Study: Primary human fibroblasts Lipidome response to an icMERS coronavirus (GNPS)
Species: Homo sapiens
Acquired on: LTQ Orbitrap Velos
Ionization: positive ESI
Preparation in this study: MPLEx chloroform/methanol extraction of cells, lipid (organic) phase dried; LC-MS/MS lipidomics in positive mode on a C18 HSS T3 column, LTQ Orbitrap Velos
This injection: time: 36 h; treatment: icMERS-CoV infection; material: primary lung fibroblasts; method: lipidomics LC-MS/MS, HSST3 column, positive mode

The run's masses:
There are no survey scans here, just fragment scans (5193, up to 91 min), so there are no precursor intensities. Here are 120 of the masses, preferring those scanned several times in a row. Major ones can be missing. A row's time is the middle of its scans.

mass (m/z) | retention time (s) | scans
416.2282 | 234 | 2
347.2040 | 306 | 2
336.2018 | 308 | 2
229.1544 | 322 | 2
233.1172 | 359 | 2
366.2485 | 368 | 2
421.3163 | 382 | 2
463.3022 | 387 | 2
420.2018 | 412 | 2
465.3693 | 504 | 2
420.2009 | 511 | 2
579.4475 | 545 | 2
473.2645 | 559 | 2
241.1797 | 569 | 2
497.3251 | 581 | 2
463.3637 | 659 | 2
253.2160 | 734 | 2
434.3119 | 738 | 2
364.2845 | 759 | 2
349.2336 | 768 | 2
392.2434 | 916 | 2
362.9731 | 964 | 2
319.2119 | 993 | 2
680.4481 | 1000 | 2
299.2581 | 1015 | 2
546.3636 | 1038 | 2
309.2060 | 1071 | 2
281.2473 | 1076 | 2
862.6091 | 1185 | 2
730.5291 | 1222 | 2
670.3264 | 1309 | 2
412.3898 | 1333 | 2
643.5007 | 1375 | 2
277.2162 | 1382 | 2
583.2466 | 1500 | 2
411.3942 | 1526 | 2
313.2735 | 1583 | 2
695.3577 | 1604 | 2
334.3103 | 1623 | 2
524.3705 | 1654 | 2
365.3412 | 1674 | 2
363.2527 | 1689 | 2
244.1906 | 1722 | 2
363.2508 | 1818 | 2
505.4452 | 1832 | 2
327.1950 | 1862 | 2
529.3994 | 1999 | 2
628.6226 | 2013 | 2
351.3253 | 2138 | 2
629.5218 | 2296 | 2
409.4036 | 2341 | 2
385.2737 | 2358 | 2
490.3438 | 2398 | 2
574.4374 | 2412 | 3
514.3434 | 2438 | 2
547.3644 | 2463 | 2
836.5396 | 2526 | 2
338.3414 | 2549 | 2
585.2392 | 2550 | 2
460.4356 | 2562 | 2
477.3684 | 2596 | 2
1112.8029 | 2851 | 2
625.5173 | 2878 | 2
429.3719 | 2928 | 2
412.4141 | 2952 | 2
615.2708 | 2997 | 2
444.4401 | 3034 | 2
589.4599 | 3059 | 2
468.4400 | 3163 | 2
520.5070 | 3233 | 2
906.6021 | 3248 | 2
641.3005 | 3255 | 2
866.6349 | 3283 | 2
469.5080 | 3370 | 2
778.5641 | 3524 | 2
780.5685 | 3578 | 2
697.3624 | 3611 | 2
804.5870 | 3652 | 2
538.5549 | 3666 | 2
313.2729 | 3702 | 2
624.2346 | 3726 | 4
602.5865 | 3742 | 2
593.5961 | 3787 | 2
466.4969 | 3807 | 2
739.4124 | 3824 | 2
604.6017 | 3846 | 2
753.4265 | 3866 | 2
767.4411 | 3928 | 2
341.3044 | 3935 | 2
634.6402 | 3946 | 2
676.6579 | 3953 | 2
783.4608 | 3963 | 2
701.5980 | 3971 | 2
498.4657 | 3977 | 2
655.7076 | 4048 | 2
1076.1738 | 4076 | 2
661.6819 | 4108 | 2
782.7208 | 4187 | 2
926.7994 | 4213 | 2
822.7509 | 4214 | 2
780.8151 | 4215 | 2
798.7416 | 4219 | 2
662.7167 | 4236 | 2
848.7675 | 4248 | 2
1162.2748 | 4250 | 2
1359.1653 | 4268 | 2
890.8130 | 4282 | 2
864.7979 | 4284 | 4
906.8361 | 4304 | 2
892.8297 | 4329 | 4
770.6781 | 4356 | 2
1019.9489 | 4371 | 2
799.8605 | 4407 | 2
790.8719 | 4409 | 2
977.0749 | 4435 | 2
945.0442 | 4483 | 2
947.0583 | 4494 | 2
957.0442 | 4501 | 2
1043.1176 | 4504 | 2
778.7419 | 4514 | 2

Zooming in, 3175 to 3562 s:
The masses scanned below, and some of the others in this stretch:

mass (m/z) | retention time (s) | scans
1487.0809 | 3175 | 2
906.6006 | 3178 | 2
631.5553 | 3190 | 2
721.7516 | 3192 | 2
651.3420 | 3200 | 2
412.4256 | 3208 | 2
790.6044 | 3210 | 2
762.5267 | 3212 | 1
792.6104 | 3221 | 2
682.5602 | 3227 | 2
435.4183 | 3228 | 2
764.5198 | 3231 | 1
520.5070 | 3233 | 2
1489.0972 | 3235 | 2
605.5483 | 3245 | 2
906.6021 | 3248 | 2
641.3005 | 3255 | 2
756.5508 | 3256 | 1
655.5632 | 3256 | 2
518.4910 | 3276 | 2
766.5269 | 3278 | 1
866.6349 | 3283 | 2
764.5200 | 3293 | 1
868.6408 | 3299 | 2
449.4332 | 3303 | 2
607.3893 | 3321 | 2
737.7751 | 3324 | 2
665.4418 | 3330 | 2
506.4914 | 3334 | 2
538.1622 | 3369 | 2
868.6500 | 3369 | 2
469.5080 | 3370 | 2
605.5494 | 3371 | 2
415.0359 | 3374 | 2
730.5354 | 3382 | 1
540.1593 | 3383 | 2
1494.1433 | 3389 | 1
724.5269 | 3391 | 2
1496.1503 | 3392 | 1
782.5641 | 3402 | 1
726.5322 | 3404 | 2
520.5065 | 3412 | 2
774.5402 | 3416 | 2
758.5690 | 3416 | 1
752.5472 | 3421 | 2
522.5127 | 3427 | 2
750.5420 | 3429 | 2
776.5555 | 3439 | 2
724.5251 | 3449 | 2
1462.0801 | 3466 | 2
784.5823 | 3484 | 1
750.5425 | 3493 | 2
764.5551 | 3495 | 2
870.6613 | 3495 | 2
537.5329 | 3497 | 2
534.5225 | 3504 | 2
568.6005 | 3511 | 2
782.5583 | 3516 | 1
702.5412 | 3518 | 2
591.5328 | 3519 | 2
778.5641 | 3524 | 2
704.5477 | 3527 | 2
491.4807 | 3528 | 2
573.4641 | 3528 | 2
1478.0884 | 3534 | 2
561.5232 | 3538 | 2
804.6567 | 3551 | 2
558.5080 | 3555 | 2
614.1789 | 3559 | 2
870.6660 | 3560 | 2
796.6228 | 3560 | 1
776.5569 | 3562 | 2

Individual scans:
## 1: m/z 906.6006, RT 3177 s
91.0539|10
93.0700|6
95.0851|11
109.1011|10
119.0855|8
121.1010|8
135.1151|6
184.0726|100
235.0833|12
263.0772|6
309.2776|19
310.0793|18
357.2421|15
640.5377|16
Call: [M+H]+ of PC 46:12, C54H84NO8P (rule-based lipid annotation).
Peak formulas, by exact mass: m/z 640.5377 C38H75NO4P+ | m/z 357.2421 C23H33O3+ | m/z 309.2776 C20H37O2+ | m/z 235.0833 C12H13NO4+• | m/z 184.0726 C5H15NO4P+ | m/z 121.1010 C9H13+ | m/z 119.0855 C9H11+ | m/z 109.1011 C8H13+ | m/z 95.0851 C7H11+ | m/z 93.0700 C7H9+ | m/z 91.0539 C7H7+

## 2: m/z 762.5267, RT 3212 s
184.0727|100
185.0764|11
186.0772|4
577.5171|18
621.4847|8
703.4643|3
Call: C40H77NO10P+; most likely C40H76NO10P as [M+H]+. No structure assigned. Confidence 0.95. Class: Glycerophospholipids.
Peak formulas, by exact mass: m/z 621.4847 C34H70O7P+ | m/z 577.5171 C37H69O4+ | m/z 184.0727 C5H15NO4P+

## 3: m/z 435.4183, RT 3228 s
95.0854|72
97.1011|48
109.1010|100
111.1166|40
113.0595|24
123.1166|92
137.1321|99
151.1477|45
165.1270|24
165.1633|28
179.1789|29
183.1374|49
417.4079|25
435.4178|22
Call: The ion is C29H55O2+. Confidence 0.93.
Peak formulas, by exact mass: m/z 435.4178 C29H55O2+ precursor | m/z 417.4079 C29H53O+ loss of H2O | m/z 183.1374 C11H19O2+ | m/z 179.1789 C13H23+ | m/z 165.1633 C12H21+ | m/z 165.1270 C11H17O+ | m/z 151.1477 C11H19+ | m/z 137.1321 C10H17+ | m/z 123.1166 C9H15+ | m/z 113.0595 C6H9O2+ | m/z 111.1166 C8H15+ | m/z 109.1010 C8H13+ | m/z 97.1011 C7H13+ | m/z 95.0854 C7H11+

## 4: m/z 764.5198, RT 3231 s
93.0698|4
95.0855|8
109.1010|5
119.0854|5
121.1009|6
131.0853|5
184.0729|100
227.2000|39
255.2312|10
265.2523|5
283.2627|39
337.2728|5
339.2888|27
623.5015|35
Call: Precursor ion composition C43H75NO8P+; no structure assigned.
Peak formulas, by exact mass: m/z 623.5015 C41H67O4+ | m/z 339.2888 C21H39O3+ | m/z 337.2728 C21H37O3+ | m/z 283.2627 C18H35O2+ | m/z 265.2523 C18H33O+ | m/z 255.2312 C16H31O2+ | m/z 227.2000 C14H27O2+ | m/z 184.0729 C5H15NO4P+ | m/z 131.0853 C10H11+ | m/z 121.1009 C9H13+ | m/z 119.0854 C9H11+ | m/z 109.1010 C8H13+ | m/z 95.0855 C7H11+ | m/z 93.0698 C7H9+

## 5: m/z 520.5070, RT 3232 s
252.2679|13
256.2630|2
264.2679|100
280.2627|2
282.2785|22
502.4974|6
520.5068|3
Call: Level 3: Cer 18:1;O2/16:0 | C34H67NO3 | [M+H-H2O]+.
Peak formulas, by exact mass: m/z 520.5068 C34H66NO2+ precursor | m/z 502.4974 C34H64NO+ loss of H2O | m/z 282.2785 C18H36NO+ | m/z 264.2679 C18H34N+ | m/z 252.2679 C17H34N+

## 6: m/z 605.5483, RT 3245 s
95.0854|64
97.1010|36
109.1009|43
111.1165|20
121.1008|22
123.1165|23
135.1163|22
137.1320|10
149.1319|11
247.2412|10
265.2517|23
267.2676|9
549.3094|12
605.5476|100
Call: C39H73O4+; most likely C39H74O5 as [M+H-H2O]+. No structure assigned. Confidence 0.95. Class: Glycerolipids.
Peak formulas, by exact mass: m/z 605.5476 C39H73O4+ precursor | m/z 267.2676 C18H35O+ | m/z 265.2517 C18H33O+ | m/z 247.2412 C18H31+ | m/z 149.1319 C11H17+ | m/z 137.1320 C10H17+ | m/z 135.1163 C10H15+ | m/z 123.1165 C9H15+ | m/z 121.1008 C9H13+ | m/z 111.1165 C8H15+ | m/z 109.1009 C8H13+ | m/z 97.1010 C7H13+ | m/z 95.0854 C7H11+

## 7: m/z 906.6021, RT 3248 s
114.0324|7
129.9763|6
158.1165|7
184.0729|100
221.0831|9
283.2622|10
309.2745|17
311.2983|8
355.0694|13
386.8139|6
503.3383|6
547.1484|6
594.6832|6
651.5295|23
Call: Level 3: PC 46:12 | C54H84NO8P | [M+H]+.
Peak formulas, by exact mass: m/z 355.0694 C19H16O5P+ | m/z 283.2622 C18H35O2+ | m/z 184.0729 C5H15NO4P+ | m/z 158.1165 C8H16NO2+ | m/z 129.9763 C3NO5+

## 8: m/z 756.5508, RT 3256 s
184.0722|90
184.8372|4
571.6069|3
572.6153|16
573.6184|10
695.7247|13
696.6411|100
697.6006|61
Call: Level 3: PC 34:3 | C42H78NO8P | [M+H]+.
Peak formulas, by exact mass: m/z 572.6153 C40H78N+ | m/z 184.0722 C5H15NO4P+

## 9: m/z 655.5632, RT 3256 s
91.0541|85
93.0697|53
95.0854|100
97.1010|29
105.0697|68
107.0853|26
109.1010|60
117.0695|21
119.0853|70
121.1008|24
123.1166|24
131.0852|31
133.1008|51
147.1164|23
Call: C43H75O4+; most likely C43H76O5 as [M+H-H2O]+. No structure assigned. Confidence 0.97. Class: Glycerolipids.
Peak formulas, by exact mass: m/z 147.1164 C11H15+ | m/z 133.1008 C10H13+ | m/z 131.0852 C10H11+ | m/z 123.1166 C9H15+ | m/z 121.1008 C9H13+ | m/z 119.0853 C9H11+ | m/z 117.0695 C9H9+ | m/z 109.1010 C8H13+ | m/z 107.0853 C8H11+ | m/z 105.0697 C8H9+ | m/z 97.1010 C7H13+ | m/z 95.0854 C7H11+ | m/z 93.0697 C7H9+ | m/z 91.0541 C7H7+

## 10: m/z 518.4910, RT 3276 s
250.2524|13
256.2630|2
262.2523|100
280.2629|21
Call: The ion is C34H64NO2+. Confidence 1.00.
Peak formulas, by exact mass: m/z 280.2629 C18H34NO+ | m/z 262.2523 C18H32N+ | m/z 250.2524 C17H32N+

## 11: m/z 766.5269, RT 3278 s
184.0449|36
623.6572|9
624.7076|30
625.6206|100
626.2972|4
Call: Tentative composition C43H75NO8P+. What was isolated is the M+2 isotope of that ion.

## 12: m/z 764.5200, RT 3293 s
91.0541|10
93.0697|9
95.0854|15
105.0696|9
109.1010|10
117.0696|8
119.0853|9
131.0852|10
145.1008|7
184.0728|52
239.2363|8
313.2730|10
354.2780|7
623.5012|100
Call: The ion is C43H75NO8P+. Confidence 1.00. Class: Glycerophospholipids.
Peak formulas, by exact mass: m/z 623.5012 C41H67O4+ | m/z 313.2730 C19H37O3+ | m/z 239.2363 C16H31O+ | m/z 184.0728 C5H15NO4P+ | m/z 145.1008 C11H13+ | m/z 131.0852 C10H11+ | m/z 119.0853 C9H11+ | m/z 117.0696 C9H9+ | m/z 109.1010 C8H13+ | m/z 105.0696 C8H9+ | m/z 95.0854 C7H11+ | m/z 93.0697 C7H9+ | m/z 91.0541 C7H7+

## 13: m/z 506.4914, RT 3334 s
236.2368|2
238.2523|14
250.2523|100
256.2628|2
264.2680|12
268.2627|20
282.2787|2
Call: C33H64NO2+; most likely C33H65NO3 as [M+H-H2O]+. No structure assigned. Confidence 0.98. Class: Sphingolipids.
Peak formulas, by exact mass: m/z 268.2627 C17H34NO+ | m/z 264.2680 C18H34N+ | m/z 250.2523 C17H32N+ | m/z 238.2523 C16H32N+

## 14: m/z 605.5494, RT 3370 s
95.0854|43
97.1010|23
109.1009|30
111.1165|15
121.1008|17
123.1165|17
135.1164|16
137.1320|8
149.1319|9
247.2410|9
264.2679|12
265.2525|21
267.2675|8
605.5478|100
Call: C39H73O4+; most likely C39H74O5 as [M+H-H2O]+. No structure assigned. Confidence 0.95. Class: Glycerolipids.
Peak formulas, by exact mass: m/z 605.5478 C39H73O4+ precursor | m/z 267.2675 C18H35O+ | m/z 265.2525 C18H33O+ | m/z 247.2410 C18H31+ | m/z 149.1319 C11H17+ | m/z 137.1320 C10H17+ | m/z 135.1164 C10H15+ | m/z 123.1165 C9H15+ | m/z 121.1008 C9H13+ | m/z 111.1165 C8H15+ | m/z 109.1009 C8H13+ | m/z 97.1010 C7H13+ | m/z 95.0854 C7H11+

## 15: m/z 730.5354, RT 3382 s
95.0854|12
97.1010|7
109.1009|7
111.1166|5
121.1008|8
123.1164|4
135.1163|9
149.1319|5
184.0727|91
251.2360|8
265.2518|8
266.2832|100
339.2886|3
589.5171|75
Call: The ion is C40H77NO8P+. Confidence 0.99. Class: Glycerophospholipids.
Peak formulas, by exact mass: m/z 589.5171 C38H69O4+ | m/z 266.2832 C18H36N+ | m/z 265.2518 C18H33O+ | m/z 251.2360 C17H31O+ | m/z 184.0727 C5H15NO4P+ | m/z 149.1319 C11H17+ | m/z 135.1163 C10H15+ | m/z 121.1008 C9H13+ | m/z 111.1166 C8H15+ | m/z 109.1009 C8H13+ | m/z 97.1010 C7H13+ | m/z 95.0854 C7H11+

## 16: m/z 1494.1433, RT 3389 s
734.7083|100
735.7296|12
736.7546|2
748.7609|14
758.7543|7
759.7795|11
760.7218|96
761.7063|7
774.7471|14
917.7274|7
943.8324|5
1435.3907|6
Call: Tentative composition C80H164N2NaO16P2+. This ion alone may not settle the call. Some main peaks are unassigned, so the spectrum may be mixed.

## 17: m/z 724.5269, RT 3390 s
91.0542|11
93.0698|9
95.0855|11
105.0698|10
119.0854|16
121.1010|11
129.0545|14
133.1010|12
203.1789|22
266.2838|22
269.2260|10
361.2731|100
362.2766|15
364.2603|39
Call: The ion is C41H75NO7P+. Confidence 1.00. Class: Glycerophospholipids.
Peak formulas, by exact mass: m/z 361.2731 C23H37O3+ | m/z 269.2260 C20H29+ | m/z 266.2838 C18H36N+ | m/z 203.1789 C15H23+ | m/z 133.1010 C10H13+ | m/z 129.0545 C6H9O3+ | m/z 121.1010 C9H13+ | m/z 119.0854 C9H11+ | m/z 105.0698 C8H9+ | m/z 95.0855 C7H11+ | m/z 93.0698 C7H9+ | m/z 91.0542 C7H7+

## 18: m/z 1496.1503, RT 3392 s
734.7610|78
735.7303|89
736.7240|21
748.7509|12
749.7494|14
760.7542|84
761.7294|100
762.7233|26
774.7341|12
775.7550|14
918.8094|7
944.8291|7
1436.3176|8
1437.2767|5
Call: Tentative composition C82H165N2O16P2+. This ion alone may not settle the call. Some main peaks are unassigned, so the spectrum may be mixed.

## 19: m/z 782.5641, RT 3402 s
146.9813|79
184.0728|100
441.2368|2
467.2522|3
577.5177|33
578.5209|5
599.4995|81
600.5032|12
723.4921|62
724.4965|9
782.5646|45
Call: The ion is C42H82NNaO8P+. Confidence 0.97. Class: Glycerophospholipids.
Peak formulas, by exact mass: m/z 782.5646 C42H82NNaO8P+ precursor | m/z 723.4921 C39H73NaO8P+ loss of C3H9N | m/z 146.9813 C2H5NaO4P+

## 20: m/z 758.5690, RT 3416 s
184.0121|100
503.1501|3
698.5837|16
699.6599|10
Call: Formula candidates: C42H81NO8P+, score 0.30. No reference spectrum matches.

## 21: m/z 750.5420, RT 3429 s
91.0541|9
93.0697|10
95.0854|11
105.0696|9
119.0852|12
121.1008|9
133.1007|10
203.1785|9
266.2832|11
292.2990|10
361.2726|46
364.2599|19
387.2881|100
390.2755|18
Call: The ion is C43H77NO7P+. Confidence 1.00. Class: Glycerophospholipids.
Peak formulas, by exact mass: m/z 387.2881 C25H39O3+ | m/z 361.2726 C23H37O3+ | m/z 292.2990 C20H38N+ | m/z 266.2832 C18H36N+ | m/z 203.1785 C15H23+ | m/z 133.1007 C10H13+ | m/z 121.1008 C9H13+ | m/z 119.0852 C9H11+ | m/z 105.0696 C8H9+ | m/z 95.0854 C7H11+ | m/z 93.0697 C7H9+ | m/z 91.0541 C7H7+

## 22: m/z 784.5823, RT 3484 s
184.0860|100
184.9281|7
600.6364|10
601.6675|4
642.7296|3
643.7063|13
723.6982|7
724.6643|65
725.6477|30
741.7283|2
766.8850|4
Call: Tentative composition C44H83NO8P+. Some main peaks are unassigned, so the spectrum may be mixed.

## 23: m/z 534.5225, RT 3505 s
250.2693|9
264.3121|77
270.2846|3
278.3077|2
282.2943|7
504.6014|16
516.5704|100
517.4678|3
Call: The ion is C35H68NO2+. A better scan would help confirm this. Some main peaks are unassigned, so the spectrum may be mixed.

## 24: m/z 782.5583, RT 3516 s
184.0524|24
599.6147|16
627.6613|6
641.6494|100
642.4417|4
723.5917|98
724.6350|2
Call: Tentative composition C42H82NNaO8P+. A better scan would help confirm this.

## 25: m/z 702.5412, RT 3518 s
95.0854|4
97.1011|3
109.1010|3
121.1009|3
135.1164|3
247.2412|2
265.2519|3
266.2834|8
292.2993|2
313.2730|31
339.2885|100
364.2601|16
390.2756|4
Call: The ion is C39H77NO7P+. Confidence 0.99. Class: Glycerophospholipids.
Peak formulas, by exact mass: m/z 390.2756 C20H41NO4P+ | m/z 339.2885 C21H39O3+ | m/z 313.2730 C19H37O3+ | m/z 266.2834 C18H36N+ | m/z 95.0854 C7H11+

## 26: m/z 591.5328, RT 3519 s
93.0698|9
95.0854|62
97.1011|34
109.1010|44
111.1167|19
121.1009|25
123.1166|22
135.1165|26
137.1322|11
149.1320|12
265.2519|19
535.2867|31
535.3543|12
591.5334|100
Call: C38H71O4+; most likely C38H72O5 as [M+H-H2O]+. No structure assigned. Confidence 0.94. Class: Glycerolipids.
Peak formulas, by exact mass: m/z 591.5334 C38H71O4+ precursor | m/z 265.2519 C18H33O+ | m/z 149.1320 C11H17+ | m/z 137.1322 C10H17+ | m/z 135.1165 C10H15+ | m/z 123.1166 C9H15+ | m/z 121.1009 C9H13+ | m/z 111.1167 C8H15+ | m/z 109.1010 C8H13+ | m/z 97.1011 C7H13+ | m/z 95.0854 C7H11+ | m/z 93.0698 C7H9+

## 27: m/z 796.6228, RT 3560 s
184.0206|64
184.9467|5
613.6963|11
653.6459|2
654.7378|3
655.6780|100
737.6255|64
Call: Tentative composition C46H87NO7P+. Some main peaks are unassigned, so the spectrum may be mixed.

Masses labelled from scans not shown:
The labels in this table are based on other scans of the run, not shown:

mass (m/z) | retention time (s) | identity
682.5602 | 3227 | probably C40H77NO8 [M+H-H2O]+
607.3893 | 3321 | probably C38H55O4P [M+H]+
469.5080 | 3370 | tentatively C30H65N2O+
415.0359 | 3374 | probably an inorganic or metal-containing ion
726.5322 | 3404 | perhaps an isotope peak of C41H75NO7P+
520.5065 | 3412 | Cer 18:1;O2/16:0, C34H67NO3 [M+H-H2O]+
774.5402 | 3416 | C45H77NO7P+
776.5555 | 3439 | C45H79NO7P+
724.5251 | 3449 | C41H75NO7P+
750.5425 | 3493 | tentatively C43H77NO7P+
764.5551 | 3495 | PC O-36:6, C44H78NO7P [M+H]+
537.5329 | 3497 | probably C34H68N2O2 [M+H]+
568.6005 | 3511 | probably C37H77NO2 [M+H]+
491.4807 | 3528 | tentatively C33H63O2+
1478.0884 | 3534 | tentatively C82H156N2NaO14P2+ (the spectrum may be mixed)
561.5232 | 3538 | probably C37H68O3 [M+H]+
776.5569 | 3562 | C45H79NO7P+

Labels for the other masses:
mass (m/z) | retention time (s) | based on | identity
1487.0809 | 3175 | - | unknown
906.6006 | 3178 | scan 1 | PC 46:12, C54H84NO8P [M+H]+
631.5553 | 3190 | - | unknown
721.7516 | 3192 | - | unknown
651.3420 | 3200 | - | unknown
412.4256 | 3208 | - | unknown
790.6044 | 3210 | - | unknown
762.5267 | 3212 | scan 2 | probably C40H76NO10P [M+H]+
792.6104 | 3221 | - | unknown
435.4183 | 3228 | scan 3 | C29H55O2+
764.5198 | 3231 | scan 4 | C43H75NO8P+
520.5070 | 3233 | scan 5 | Cer 18:1;O2/16:0, C34H67NO3 [M+H-H2O]+
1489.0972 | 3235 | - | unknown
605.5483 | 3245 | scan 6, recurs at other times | probably C39H74O5 [M+H-H2O]+ (perhaps background, or a peak's tail)
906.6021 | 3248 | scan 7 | PC 46:12, C54H84NO8P [M+H]+
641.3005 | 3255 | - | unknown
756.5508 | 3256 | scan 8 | PC 34:3, C42H78NO8P [M+H]+
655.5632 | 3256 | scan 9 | probably C43H76O5 [M+H-H2O]+
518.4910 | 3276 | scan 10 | C34H64NO2+
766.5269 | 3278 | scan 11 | perhaps an isotope peak of C43H75NO8P+
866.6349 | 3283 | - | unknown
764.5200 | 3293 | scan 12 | C43H75NO8P+
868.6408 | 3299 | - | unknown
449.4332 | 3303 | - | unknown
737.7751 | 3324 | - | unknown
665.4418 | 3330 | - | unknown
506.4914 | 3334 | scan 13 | probably C33H65NO3 [M+H-H2O]+
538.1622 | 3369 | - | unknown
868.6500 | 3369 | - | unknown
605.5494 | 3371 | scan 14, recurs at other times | probably C39H74O5 [M+H-H2O]+ (perhaps background, or a peak's tail)
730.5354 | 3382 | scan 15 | C40H77NO8P+
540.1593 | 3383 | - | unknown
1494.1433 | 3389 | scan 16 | tentatively C80H164N2NaO16P2+ (the spectrum may be mixed)
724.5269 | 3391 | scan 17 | C41H75NO7P+
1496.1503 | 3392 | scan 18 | tentatively C82H165N2O16P2+ (the spectrum may be mixed)
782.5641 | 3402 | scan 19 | C42H82NNaO8P+
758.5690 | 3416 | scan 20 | unknown
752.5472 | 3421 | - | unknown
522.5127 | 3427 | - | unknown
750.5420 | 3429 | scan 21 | C43H77NO7P+
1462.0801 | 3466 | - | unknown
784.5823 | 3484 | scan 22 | tentatively C44H83NO8P+ (the spectrum may be mixed)
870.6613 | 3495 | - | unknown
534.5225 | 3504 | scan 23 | probably C35H68NO2+ (the spectrum may be mixed)
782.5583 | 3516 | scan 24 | tentatively C42H82NNaO8P+
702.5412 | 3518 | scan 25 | C39H77NO7P+
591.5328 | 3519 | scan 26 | probably C38H72O5 [M+H-H2O]+
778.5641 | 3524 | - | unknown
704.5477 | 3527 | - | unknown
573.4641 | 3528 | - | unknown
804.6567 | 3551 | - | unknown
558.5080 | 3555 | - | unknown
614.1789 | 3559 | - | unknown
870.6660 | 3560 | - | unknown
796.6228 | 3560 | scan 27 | tentatively C46H87NO7P+ (the spectrum may be mixed)